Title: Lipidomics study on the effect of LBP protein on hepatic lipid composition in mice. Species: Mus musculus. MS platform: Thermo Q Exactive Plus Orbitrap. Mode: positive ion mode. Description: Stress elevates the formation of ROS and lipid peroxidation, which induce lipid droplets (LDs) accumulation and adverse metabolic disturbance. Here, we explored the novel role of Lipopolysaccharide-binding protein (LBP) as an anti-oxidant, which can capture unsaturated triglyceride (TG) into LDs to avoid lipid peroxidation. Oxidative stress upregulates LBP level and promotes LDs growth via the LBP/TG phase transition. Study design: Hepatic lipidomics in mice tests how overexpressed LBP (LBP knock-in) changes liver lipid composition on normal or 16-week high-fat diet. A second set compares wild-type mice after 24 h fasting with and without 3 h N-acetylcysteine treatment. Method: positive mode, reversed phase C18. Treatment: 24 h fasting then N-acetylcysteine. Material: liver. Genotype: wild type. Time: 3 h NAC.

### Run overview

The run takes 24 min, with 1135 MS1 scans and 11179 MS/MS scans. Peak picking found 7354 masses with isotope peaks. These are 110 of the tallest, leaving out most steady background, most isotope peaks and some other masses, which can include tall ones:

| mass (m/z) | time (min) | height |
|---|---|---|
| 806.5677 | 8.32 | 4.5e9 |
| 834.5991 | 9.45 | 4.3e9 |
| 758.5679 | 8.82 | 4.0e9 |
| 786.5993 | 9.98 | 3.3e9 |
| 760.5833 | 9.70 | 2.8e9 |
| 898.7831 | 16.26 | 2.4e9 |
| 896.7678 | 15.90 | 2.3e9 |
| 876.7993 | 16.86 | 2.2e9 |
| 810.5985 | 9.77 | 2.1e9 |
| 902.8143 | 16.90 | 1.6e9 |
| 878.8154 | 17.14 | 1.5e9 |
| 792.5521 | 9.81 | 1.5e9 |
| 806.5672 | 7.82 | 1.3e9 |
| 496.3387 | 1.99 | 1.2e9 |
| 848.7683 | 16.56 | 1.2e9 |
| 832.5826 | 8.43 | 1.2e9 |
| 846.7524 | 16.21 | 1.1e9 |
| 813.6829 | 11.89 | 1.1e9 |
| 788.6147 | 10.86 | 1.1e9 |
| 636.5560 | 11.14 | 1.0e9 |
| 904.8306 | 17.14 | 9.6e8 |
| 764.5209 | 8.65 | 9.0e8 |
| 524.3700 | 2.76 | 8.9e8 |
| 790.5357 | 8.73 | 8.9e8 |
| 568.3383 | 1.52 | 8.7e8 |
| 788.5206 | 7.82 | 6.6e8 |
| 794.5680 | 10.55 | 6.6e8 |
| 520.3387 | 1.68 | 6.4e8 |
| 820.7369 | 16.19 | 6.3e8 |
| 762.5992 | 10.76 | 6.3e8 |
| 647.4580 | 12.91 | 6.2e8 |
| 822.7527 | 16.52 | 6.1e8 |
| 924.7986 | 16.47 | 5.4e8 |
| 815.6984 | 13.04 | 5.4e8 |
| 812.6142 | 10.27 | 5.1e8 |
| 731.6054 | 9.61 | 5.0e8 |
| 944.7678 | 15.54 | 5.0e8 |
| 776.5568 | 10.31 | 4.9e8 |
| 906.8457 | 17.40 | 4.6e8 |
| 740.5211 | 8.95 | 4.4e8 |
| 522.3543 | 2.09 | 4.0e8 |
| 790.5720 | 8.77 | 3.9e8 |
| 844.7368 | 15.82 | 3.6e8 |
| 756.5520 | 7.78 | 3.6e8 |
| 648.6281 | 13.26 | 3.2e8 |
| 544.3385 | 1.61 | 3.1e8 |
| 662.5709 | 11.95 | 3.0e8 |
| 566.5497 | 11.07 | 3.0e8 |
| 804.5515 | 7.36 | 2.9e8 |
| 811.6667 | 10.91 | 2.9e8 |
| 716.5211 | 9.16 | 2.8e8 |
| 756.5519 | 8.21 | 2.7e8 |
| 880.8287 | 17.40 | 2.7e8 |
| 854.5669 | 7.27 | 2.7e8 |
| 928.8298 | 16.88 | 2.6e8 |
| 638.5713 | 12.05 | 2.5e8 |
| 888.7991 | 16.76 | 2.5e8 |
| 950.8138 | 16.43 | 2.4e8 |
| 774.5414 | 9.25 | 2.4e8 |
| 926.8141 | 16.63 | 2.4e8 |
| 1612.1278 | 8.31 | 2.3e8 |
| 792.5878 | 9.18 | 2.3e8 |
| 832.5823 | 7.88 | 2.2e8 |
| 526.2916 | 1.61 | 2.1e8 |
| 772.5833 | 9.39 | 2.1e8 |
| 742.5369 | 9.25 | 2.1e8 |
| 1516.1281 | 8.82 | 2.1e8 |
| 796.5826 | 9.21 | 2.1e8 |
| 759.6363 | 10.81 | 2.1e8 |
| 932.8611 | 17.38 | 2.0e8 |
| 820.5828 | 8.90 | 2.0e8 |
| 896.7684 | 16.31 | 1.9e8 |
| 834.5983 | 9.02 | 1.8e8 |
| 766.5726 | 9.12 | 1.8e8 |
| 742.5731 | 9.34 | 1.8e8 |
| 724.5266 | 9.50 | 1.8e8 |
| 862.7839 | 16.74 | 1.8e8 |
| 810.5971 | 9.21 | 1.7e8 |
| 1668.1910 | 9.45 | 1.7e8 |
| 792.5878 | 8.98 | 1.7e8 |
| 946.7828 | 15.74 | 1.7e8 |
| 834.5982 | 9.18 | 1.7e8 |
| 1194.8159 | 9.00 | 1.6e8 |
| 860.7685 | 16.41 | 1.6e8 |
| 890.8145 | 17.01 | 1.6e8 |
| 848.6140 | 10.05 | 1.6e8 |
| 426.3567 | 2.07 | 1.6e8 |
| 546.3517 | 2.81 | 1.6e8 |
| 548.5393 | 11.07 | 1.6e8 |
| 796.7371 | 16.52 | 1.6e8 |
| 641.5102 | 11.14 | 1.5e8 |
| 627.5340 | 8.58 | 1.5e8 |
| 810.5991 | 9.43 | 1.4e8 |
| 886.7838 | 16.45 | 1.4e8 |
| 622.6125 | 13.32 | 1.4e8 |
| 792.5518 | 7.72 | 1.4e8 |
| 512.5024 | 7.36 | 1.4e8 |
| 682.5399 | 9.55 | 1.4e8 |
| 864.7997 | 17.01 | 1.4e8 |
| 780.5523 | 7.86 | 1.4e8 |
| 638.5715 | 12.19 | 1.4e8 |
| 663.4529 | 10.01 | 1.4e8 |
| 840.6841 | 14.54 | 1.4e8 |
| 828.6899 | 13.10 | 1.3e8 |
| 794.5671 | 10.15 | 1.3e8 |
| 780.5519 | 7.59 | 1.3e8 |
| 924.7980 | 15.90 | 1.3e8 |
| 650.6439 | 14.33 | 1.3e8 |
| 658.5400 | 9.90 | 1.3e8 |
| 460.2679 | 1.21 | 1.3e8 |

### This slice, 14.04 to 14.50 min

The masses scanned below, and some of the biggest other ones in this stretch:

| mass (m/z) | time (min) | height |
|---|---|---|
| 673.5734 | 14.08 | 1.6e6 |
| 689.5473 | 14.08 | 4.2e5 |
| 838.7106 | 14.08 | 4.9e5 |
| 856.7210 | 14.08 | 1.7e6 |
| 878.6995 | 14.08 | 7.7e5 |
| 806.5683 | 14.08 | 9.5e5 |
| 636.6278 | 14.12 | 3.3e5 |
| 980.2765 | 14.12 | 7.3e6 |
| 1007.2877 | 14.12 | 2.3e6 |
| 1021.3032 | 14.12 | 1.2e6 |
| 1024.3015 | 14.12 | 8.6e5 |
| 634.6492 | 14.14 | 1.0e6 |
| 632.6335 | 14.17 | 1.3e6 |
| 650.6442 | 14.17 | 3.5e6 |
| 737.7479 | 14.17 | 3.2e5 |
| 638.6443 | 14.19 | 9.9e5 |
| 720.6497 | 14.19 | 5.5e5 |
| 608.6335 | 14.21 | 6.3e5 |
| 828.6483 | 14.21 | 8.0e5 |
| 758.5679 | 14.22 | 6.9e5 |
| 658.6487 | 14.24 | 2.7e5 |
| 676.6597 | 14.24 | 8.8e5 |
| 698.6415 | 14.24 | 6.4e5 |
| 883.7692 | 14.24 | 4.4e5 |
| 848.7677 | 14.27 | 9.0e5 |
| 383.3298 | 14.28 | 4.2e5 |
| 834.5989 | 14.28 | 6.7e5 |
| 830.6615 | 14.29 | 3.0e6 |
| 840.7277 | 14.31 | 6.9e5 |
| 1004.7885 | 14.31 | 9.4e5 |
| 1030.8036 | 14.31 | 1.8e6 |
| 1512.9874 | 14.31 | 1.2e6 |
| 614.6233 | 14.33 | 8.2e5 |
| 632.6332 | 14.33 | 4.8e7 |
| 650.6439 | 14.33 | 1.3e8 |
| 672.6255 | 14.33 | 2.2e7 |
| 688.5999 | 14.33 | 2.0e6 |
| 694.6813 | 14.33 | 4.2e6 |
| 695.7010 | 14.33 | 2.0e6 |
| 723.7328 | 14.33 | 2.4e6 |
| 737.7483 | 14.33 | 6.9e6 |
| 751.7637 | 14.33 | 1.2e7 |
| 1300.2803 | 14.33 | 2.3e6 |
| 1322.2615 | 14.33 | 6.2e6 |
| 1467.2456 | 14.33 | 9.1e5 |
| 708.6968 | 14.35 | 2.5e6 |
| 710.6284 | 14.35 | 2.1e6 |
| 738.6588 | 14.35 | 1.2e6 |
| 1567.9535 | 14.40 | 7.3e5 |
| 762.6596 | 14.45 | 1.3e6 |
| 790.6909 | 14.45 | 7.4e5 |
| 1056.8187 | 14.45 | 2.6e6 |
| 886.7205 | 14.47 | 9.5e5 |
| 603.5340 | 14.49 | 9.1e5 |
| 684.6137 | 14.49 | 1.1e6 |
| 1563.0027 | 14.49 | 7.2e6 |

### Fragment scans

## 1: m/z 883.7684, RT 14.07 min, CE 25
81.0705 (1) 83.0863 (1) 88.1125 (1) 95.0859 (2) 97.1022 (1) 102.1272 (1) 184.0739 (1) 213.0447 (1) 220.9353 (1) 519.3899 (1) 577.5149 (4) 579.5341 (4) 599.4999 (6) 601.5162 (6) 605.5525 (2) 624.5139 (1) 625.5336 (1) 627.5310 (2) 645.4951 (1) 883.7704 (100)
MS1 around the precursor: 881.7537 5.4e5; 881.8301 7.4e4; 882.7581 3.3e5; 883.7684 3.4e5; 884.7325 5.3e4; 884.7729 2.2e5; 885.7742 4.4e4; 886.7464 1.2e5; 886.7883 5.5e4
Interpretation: C55H104NaO6+; most likely C55H104O6 as [M+Na]+. No structure assigned. Likely class: Glycerolipids.
Fragment ions:
81.0705 C6H9+
83.0863 C6H11+
95.0859 C7H11+
97.1022 C7H13+
599.4999 C37H68NaO4+
601.5162 C37H70NaO4+
605.5525 C39H73O4+
627.5310 C39H72NaO4+
883.7704 C55H104NaO6+ (precursor)

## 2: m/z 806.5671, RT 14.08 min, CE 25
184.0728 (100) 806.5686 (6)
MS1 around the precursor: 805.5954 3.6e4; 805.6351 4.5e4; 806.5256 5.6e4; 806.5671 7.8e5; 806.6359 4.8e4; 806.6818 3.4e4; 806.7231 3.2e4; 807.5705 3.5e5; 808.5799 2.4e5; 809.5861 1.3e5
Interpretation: Lipid: PC 38:6 (C46H80NO8P, [M+H]+).
Fragment ions:
184.0728 C5H15NO4P+
806.5686 C46H81NO8P+ (precursor)

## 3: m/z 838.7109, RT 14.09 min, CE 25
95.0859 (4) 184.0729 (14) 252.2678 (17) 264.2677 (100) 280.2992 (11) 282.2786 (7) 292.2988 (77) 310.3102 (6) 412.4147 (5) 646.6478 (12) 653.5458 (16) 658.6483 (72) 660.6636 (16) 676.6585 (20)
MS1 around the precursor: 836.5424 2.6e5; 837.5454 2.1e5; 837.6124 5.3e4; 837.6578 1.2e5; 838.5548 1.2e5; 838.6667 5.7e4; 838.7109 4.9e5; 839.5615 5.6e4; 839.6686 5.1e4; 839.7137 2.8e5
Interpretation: Lipid: HexCer 44:2;O2 (C50H95NO8, [M+H]+). Only the total of carbons and double bonds is known.
Fragment ions:
95.0859 C7H11+
280.2992 C19H38N+
282.2786 C18H36NO+
310.3102 C20H40NO+
412.4147 C26H54NO2+
646.6478 C43H84NO2+
658.6483 C44H84NO2+
660.6636 C44H86NO2+
676.6585 C44H86NO3+

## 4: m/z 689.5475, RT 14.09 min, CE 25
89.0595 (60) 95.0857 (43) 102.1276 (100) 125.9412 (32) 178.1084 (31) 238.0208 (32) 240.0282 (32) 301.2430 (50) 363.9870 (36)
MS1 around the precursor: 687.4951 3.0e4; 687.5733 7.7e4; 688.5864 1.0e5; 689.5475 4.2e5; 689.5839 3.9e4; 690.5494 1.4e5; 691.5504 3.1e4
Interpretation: Tentative composition C41H76NaO6+. What was isolated is the M+2 isotope of that ion.

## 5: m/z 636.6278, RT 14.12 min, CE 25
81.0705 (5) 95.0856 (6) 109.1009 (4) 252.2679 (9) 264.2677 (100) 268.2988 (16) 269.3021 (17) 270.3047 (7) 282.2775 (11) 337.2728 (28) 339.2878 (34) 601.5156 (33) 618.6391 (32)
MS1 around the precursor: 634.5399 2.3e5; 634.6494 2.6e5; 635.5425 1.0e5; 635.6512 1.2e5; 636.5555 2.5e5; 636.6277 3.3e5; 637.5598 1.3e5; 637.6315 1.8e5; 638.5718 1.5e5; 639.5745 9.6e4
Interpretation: Cer 18:1;O2/23:0, C41H81NO3, [M+H]+; ceramide by its class-specific fragments.
Fragment ions:
81.0705 C6H9+
95.0856 C7H11+
109.1009 C8H13+
337.2728 C21H37O3+

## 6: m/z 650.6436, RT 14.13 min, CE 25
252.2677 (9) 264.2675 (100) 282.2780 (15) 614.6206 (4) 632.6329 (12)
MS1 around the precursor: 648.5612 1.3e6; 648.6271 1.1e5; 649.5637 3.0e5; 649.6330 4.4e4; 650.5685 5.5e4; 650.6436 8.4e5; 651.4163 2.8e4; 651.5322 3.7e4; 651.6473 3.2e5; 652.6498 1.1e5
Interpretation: [M+H]+ of Cer 18:1;O2/24:0, C42H83NO3 (rule-based lipid annotation).
Fragment ions:
632.6329 C42H82NO2+

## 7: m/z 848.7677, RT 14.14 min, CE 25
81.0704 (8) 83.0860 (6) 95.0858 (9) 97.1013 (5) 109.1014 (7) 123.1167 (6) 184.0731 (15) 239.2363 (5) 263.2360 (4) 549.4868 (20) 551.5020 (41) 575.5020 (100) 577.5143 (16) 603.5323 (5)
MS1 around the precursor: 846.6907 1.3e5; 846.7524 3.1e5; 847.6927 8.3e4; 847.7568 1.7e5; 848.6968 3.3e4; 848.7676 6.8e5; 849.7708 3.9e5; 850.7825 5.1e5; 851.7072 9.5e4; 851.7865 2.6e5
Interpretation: [M+NH4]+ of TG 50:2, C53H98O6 (rule-based lipid annotation). Sum composition; the individual chains are not resolved.
Fragment ions:
81.0704 C6H9+
83.0860 C6H11+
95.0858 C7H11+
97.1013 C7H13+
109.1014 C8H13+
123.1167 C9H15+
239.2363 C16H31O+
549.4868 C35H65O4+
551.5020 C35H67O4+
575.5020 C37H67O4+

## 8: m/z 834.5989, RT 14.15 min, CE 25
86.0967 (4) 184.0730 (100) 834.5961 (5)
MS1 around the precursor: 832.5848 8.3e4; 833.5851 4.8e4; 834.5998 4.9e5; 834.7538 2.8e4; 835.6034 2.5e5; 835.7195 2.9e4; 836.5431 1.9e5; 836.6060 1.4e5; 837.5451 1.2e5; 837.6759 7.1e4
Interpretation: PC 40:6, C48H84NO8P, [M+H]+; phosphatidylcholine by its class-specific fragments.
Fragment ions:
86.0967 C5H12N+
184.0730 C5H15NO4P+
834.5961 C48H85NO8P+ (precursor)

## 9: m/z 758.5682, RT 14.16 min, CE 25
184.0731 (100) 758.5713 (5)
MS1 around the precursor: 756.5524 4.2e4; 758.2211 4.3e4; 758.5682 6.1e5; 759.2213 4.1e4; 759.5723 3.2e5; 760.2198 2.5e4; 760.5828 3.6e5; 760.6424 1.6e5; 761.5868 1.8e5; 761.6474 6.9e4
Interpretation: Level 3: PC 34:2 | C42H80NO8P | [M+H]+. Only the total of carbons and double bonds is known.
Fragment ions:
184.0731 C5H15NO4P+
758.5713 C42H81NO8P+ (precursor)

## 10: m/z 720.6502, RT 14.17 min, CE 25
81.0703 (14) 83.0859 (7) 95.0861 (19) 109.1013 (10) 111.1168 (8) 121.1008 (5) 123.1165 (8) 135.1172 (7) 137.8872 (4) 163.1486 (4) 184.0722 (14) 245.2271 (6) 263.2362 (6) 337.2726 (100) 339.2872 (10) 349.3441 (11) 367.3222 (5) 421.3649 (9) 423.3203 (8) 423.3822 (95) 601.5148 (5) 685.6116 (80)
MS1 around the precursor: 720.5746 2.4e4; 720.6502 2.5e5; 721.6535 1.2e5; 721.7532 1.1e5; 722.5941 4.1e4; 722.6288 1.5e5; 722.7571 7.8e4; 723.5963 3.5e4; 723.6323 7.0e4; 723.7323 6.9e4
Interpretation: The fragments point to diacylglycerol: DG 18:2_24:1, C45H82O5, [M+NH4]+.
Fragment ions:
81.0703 C6H9+
83.0859 C6H11+
95.0861 C7H11+
109.1013 C8H13+
111.1168 C8H15+
121.1008 C9H13+
123.1165 C9H15+
135.1172 C10H15+
163.1486 C12H19+
245.2271 C18H29+
367.3222 C23H43O3+
423.3822 C27H51O3+
685.6116 C45H81O4+

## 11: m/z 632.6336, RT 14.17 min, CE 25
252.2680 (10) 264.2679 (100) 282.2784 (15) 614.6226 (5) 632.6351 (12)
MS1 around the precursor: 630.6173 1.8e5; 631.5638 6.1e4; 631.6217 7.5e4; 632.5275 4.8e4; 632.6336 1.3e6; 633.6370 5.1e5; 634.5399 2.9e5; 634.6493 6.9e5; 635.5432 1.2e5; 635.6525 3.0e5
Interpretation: Appears at about the same time as scan 6, and the two masses fit one molecule, C42H83NO3, as [M+H]+ there and [M+H-H2O]+ here. Cer 18:1;O2/24:0, C42H83NO3, [M+H-H2O]+; ceramide by its class-specific fragments.
Fragment ions:
252.2680 C17H34N+
264.2679 C18H34N+
282.2784 C18H36NO+
614.6226 C42H80NO+
632.6351 C42H82NO2+ (precursor)

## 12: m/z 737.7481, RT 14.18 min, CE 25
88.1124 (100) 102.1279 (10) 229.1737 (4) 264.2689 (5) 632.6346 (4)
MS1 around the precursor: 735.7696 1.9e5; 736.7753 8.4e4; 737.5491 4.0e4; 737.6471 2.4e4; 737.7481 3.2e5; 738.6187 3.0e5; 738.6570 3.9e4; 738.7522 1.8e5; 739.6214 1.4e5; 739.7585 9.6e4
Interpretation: Best formula C47H96N2O3 as [M+H]+; not identified further.
Fragment ions:
88.1124 C5H14N+
102.1279 C6H16N+
264.2689 C18H34N+

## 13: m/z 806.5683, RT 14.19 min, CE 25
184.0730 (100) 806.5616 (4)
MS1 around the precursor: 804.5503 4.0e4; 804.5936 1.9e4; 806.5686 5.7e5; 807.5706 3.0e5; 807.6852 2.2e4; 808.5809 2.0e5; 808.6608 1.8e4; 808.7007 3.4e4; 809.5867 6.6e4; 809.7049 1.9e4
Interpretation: [M+H]+ of PC 38:6, C46H80NO8P.
Fragment ions:
184.0730 C5H15NO4P+
806.5616 C46H81NO8P+ (precursor)

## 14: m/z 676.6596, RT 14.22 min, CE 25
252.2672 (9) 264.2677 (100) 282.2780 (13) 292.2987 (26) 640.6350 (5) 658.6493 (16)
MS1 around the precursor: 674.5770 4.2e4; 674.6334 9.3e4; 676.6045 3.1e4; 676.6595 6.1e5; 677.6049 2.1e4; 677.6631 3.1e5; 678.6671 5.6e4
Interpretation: Level 3: Cer 18:1;O2/26:1 | C44H85NO3 | [M+H]+.
Fragment ions:
658.6493 C44H84NO2+

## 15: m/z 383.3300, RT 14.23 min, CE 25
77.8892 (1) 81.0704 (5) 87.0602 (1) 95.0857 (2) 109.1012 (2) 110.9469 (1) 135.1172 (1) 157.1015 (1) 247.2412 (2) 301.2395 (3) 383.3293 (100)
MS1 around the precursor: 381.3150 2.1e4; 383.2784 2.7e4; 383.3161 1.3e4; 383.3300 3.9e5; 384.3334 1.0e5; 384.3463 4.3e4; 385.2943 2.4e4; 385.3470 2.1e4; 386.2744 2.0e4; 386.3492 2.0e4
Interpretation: Composition C27H43O+; not identified further. Likely class: Steroids and steroid derivatives.
Fragment ions:
81.0704 C6H9+
95.0857 C7H11+
109.1012 C8H13+
135.1172 C10H15+
157.1015 C12H13+
383.3293 C27H43O+ (precursor)
Possible structures (probability):
3,5-cholestadien-7-one, CC(C)CCCC(C)C1CCC2C3C(=O)C=C4C=CCCC4(C)C3CCC12C as [M+H]+, p=0.48
CC(C)CCCC(C)C1CCC2C3=CC=C4CC(=O)CCC4(C)C3CCC21C as [M+H]+, p=0.14
7-Oxocholesterol, CC(C)CCCC(C)C1CCC2C3C(=O)C=C4CC(O)CCC4(C)C3CCC12C as [M+H-H2O]+, p=0.07
CC(C)CCCC(C)C1CCC2C3C(C=O)=C4C=CCCC4(C)C3CCC12C as [M+H]+, p=0.04
none of these, p=0.27

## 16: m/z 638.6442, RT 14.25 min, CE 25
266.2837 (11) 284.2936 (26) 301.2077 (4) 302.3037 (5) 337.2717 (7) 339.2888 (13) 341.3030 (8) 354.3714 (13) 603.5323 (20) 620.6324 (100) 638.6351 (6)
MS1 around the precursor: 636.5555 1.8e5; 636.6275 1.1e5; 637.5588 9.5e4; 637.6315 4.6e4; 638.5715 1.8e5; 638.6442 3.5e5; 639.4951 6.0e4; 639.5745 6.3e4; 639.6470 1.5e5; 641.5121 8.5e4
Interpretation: C41H84NO3+; most likely C41H83NO3 as [M+H]+. No structure assigned. Likely class: Sphingolipids.
Fragment ions:
266.2837 C18H36N+
339.2888 C21H39O3+
620.6324 C41H82NO2+

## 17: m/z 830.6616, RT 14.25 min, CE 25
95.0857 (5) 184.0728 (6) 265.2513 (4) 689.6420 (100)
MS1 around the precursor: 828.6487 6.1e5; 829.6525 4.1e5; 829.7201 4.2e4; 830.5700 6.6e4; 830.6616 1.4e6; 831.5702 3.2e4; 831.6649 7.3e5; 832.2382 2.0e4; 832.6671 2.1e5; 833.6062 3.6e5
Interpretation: Composition C47H93NO8P+; not identified further.

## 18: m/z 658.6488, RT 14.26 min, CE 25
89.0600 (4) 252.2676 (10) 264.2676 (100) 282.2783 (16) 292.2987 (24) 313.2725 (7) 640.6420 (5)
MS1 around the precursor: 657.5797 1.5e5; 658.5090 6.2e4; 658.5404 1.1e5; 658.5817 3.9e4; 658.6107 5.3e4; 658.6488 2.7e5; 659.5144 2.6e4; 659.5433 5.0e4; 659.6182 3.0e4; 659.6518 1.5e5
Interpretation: Appears at about the same time as scan 14, and the two masses fit one molecule, C44H85NO3, as [M+H]+ there and [M+H-H2O]+ here. So this ion is probably C44H84NO2+.

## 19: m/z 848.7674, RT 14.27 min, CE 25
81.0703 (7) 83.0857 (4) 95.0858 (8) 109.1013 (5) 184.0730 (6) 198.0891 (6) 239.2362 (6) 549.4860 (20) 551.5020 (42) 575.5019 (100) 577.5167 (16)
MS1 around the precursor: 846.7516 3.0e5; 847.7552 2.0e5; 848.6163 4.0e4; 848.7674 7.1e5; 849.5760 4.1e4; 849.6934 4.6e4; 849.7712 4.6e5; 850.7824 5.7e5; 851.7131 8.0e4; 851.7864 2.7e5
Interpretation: Level 3: TG 50:2 | C53H98O6 | [M+NH4]+. Sum composition; the individual chains are not resolved.
Fragment ions:
81.0703 C6H9+
83.0857 C6H11+
95.0858 C7H11+
109.1013 C8H13+
551.5020 C35H67O4+
575.5019 C37H67O4+

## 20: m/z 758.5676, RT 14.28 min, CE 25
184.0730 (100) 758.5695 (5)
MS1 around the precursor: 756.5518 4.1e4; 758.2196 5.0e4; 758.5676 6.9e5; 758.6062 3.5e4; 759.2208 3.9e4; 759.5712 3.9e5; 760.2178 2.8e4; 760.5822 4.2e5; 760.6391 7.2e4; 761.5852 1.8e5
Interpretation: [M+H]+ of PC 34:2, C42H80NO8P.
Fragment ions:
184.0730 C5H15NO4P+
758.5695 C42H81NO8P+ (precursor)

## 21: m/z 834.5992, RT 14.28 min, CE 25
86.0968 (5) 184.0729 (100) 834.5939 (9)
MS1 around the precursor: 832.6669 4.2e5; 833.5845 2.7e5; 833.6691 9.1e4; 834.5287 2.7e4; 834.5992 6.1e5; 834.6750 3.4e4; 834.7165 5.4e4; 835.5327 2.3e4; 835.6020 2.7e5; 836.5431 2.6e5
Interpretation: Level 3: PC 40:6 | C48H84NO8P | [M+H]+. Sum composition; the individual chains are not resolved.
Fragment ions:
86.0968 C5H12N+
184.0729 C5H15NO4P+
834.5939 C48H85NO8P+ (precursor)

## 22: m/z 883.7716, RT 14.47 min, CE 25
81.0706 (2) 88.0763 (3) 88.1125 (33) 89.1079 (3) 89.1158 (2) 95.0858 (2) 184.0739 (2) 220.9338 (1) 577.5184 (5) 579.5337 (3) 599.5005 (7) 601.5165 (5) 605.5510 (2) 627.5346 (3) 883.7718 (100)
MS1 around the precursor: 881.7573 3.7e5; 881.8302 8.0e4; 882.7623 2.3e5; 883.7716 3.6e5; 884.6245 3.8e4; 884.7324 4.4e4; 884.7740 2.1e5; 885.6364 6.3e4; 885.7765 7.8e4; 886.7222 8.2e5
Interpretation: Fragments with one fitting formula: 95.0858 C7H11+, 89.1079 C4H13N2+, 88.1125 C5H14N+, 88.0763 C4H10NO+, 81.0706 C6H9+. Formula: undetermined. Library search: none.

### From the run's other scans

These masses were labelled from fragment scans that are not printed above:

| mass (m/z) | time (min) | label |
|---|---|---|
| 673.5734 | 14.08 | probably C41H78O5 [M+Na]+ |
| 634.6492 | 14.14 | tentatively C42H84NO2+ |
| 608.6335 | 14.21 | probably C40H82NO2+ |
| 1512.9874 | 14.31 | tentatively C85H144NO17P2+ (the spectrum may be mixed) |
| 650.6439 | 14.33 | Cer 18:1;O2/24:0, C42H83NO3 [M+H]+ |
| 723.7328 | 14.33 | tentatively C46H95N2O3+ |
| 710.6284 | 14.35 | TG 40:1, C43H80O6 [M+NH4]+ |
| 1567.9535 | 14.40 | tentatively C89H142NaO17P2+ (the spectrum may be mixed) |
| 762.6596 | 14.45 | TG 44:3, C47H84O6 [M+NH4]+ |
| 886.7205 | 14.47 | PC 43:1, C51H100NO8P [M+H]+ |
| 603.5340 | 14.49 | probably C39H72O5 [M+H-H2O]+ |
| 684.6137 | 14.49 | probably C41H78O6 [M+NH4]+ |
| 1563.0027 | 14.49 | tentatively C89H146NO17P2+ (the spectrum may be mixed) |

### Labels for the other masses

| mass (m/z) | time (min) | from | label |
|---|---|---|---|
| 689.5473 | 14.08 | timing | probably [M+K]+ of the molecule that gives 673.5734 (C41H78O5) |
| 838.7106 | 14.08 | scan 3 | HexCer 44:2;O2, C50H95NO8 [M+H]+ |
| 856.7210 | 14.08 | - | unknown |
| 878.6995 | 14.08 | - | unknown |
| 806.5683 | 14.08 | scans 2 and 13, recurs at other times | PC 38:6, C46H80NO8P [M+H]+ (perhaps background, or a peak's tail) |
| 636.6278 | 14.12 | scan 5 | Cer 18:1;O2/23:0, C41H81NO3 [M+H]+ |
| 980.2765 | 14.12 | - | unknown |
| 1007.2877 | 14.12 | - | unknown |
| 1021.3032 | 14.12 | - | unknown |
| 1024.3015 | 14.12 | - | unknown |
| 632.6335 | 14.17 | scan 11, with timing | probably [M+H-H2O]+ of the molecule that gives 650.6442 (Cer 18:1;O2/24:0) |
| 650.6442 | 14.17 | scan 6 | Cer 18:1;O2/24:0, C42H83NO3 [M+H]+ |
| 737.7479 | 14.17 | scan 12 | probably C47H96N2O3 [M+H]+ |
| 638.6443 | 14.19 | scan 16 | probably C41H83NO3 [M+H]+ |
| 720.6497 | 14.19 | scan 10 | DG 18:2_24:1, C45H82O5 [M+NH4]+ |
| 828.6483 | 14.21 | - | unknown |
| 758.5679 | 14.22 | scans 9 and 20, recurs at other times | PC 34:2, C42H80NO8P [M+H]+ (perhaps background, or a peak's tail) |
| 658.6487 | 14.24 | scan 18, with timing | probably [M+H-H2O]+ of the molecule that gives 676.6597 (Cer 18:1;O2/26:1) |
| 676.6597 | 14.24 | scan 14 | Cer 18:1;O2/26:1, C44H85NO3 [M+H]+ |
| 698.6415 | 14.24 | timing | probably [M+Na]+ of the molecule that gives 676.6597 (Cer 18:1;O2/26:1) |
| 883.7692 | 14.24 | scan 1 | probably C55H104O6 [M+Na]+ |
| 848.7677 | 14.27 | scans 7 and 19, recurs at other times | TG 50:2, C53H98O6 [M+NH4]+ (perhaps background, or a peak's tail) |
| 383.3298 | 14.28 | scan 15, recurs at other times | C27H43O+ (perhaps background, or a peak's tail) |
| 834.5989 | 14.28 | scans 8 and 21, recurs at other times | PC 40:6, C48H84NO8P [M+H]+ (perhaps background, or a peak's tail) |
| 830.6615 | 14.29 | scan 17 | probably C47H93NO8P+ |
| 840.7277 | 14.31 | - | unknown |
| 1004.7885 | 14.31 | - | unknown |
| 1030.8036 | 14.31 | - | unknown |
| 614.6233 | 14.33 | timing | probably [M+H-2H2O]+ of the molecule that gives 650.6439 (Cer 18:1;O2/24:0) |
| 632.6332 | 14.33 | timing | probably [M+H-H2O]+ of the molecule that gives 650.6439 (Cer 18:1;O2/24:0) |
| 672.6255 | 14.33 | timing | probably [M+Na]+ of the molecule that gives 650.6439 (Cer 18:1;O2/24:0) |
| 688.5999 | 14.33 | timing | probably [M+K]+ of the molecule that gives 650.6439 (Cer 18:1;O2/24:0) |
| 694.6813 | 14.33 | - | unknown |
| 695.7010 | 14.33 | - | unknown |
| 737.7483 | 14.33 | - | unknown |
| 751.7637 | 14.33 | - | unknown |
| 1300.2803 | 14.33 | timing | probably [2M+H]+ of the molecule that gives 650.6439 (Cer 18:1;O2/24:0) |
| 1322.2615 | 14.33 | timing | probably [2M+Na]+ of the molecule that gives 650.6439 (Cer 18:1;O2/24:0) |
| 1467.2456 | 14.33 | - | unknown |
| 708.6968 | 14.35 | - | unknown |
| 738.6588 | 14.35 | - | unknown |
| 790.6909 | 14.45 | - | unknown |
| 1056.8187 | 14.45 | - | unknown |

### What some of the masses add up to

- At 14.08 min, 2 masses probably come from one molecule, C41H78O5: 673.5734 [M+Na]+ and 689.5473 [M+K]+.
- At 14.17 min, 2 masses probably come from one molecule, Cer 18:1;O2/24:0 (C42H83NO3): 650.6442 [M+H]+ and 632.6335 [M+H-H2O]+.
- At 14.24 min, 3 masses probably come from one molecule, Cer 18:1;O2/26:1 (C44H85NO3): 676.6597 [M+H]+, 698.6415 [M+Na]+ and 658.6487 [M+H-H2O]+.
- At 14.33 min, 7 masses probably come from one molecule, Cer 18:1;O2/24:0 (C42H83NO3): 650.6439 [M+H]+, 672.6255 [M+Na]+, 688.5999 [M+K]+, 632.6332 [M+H-H2O]+, 614.6233 [M+H-2H2O]+, 1300.2803 [2M+H]+ and 1322.2615 [2M+Na]+.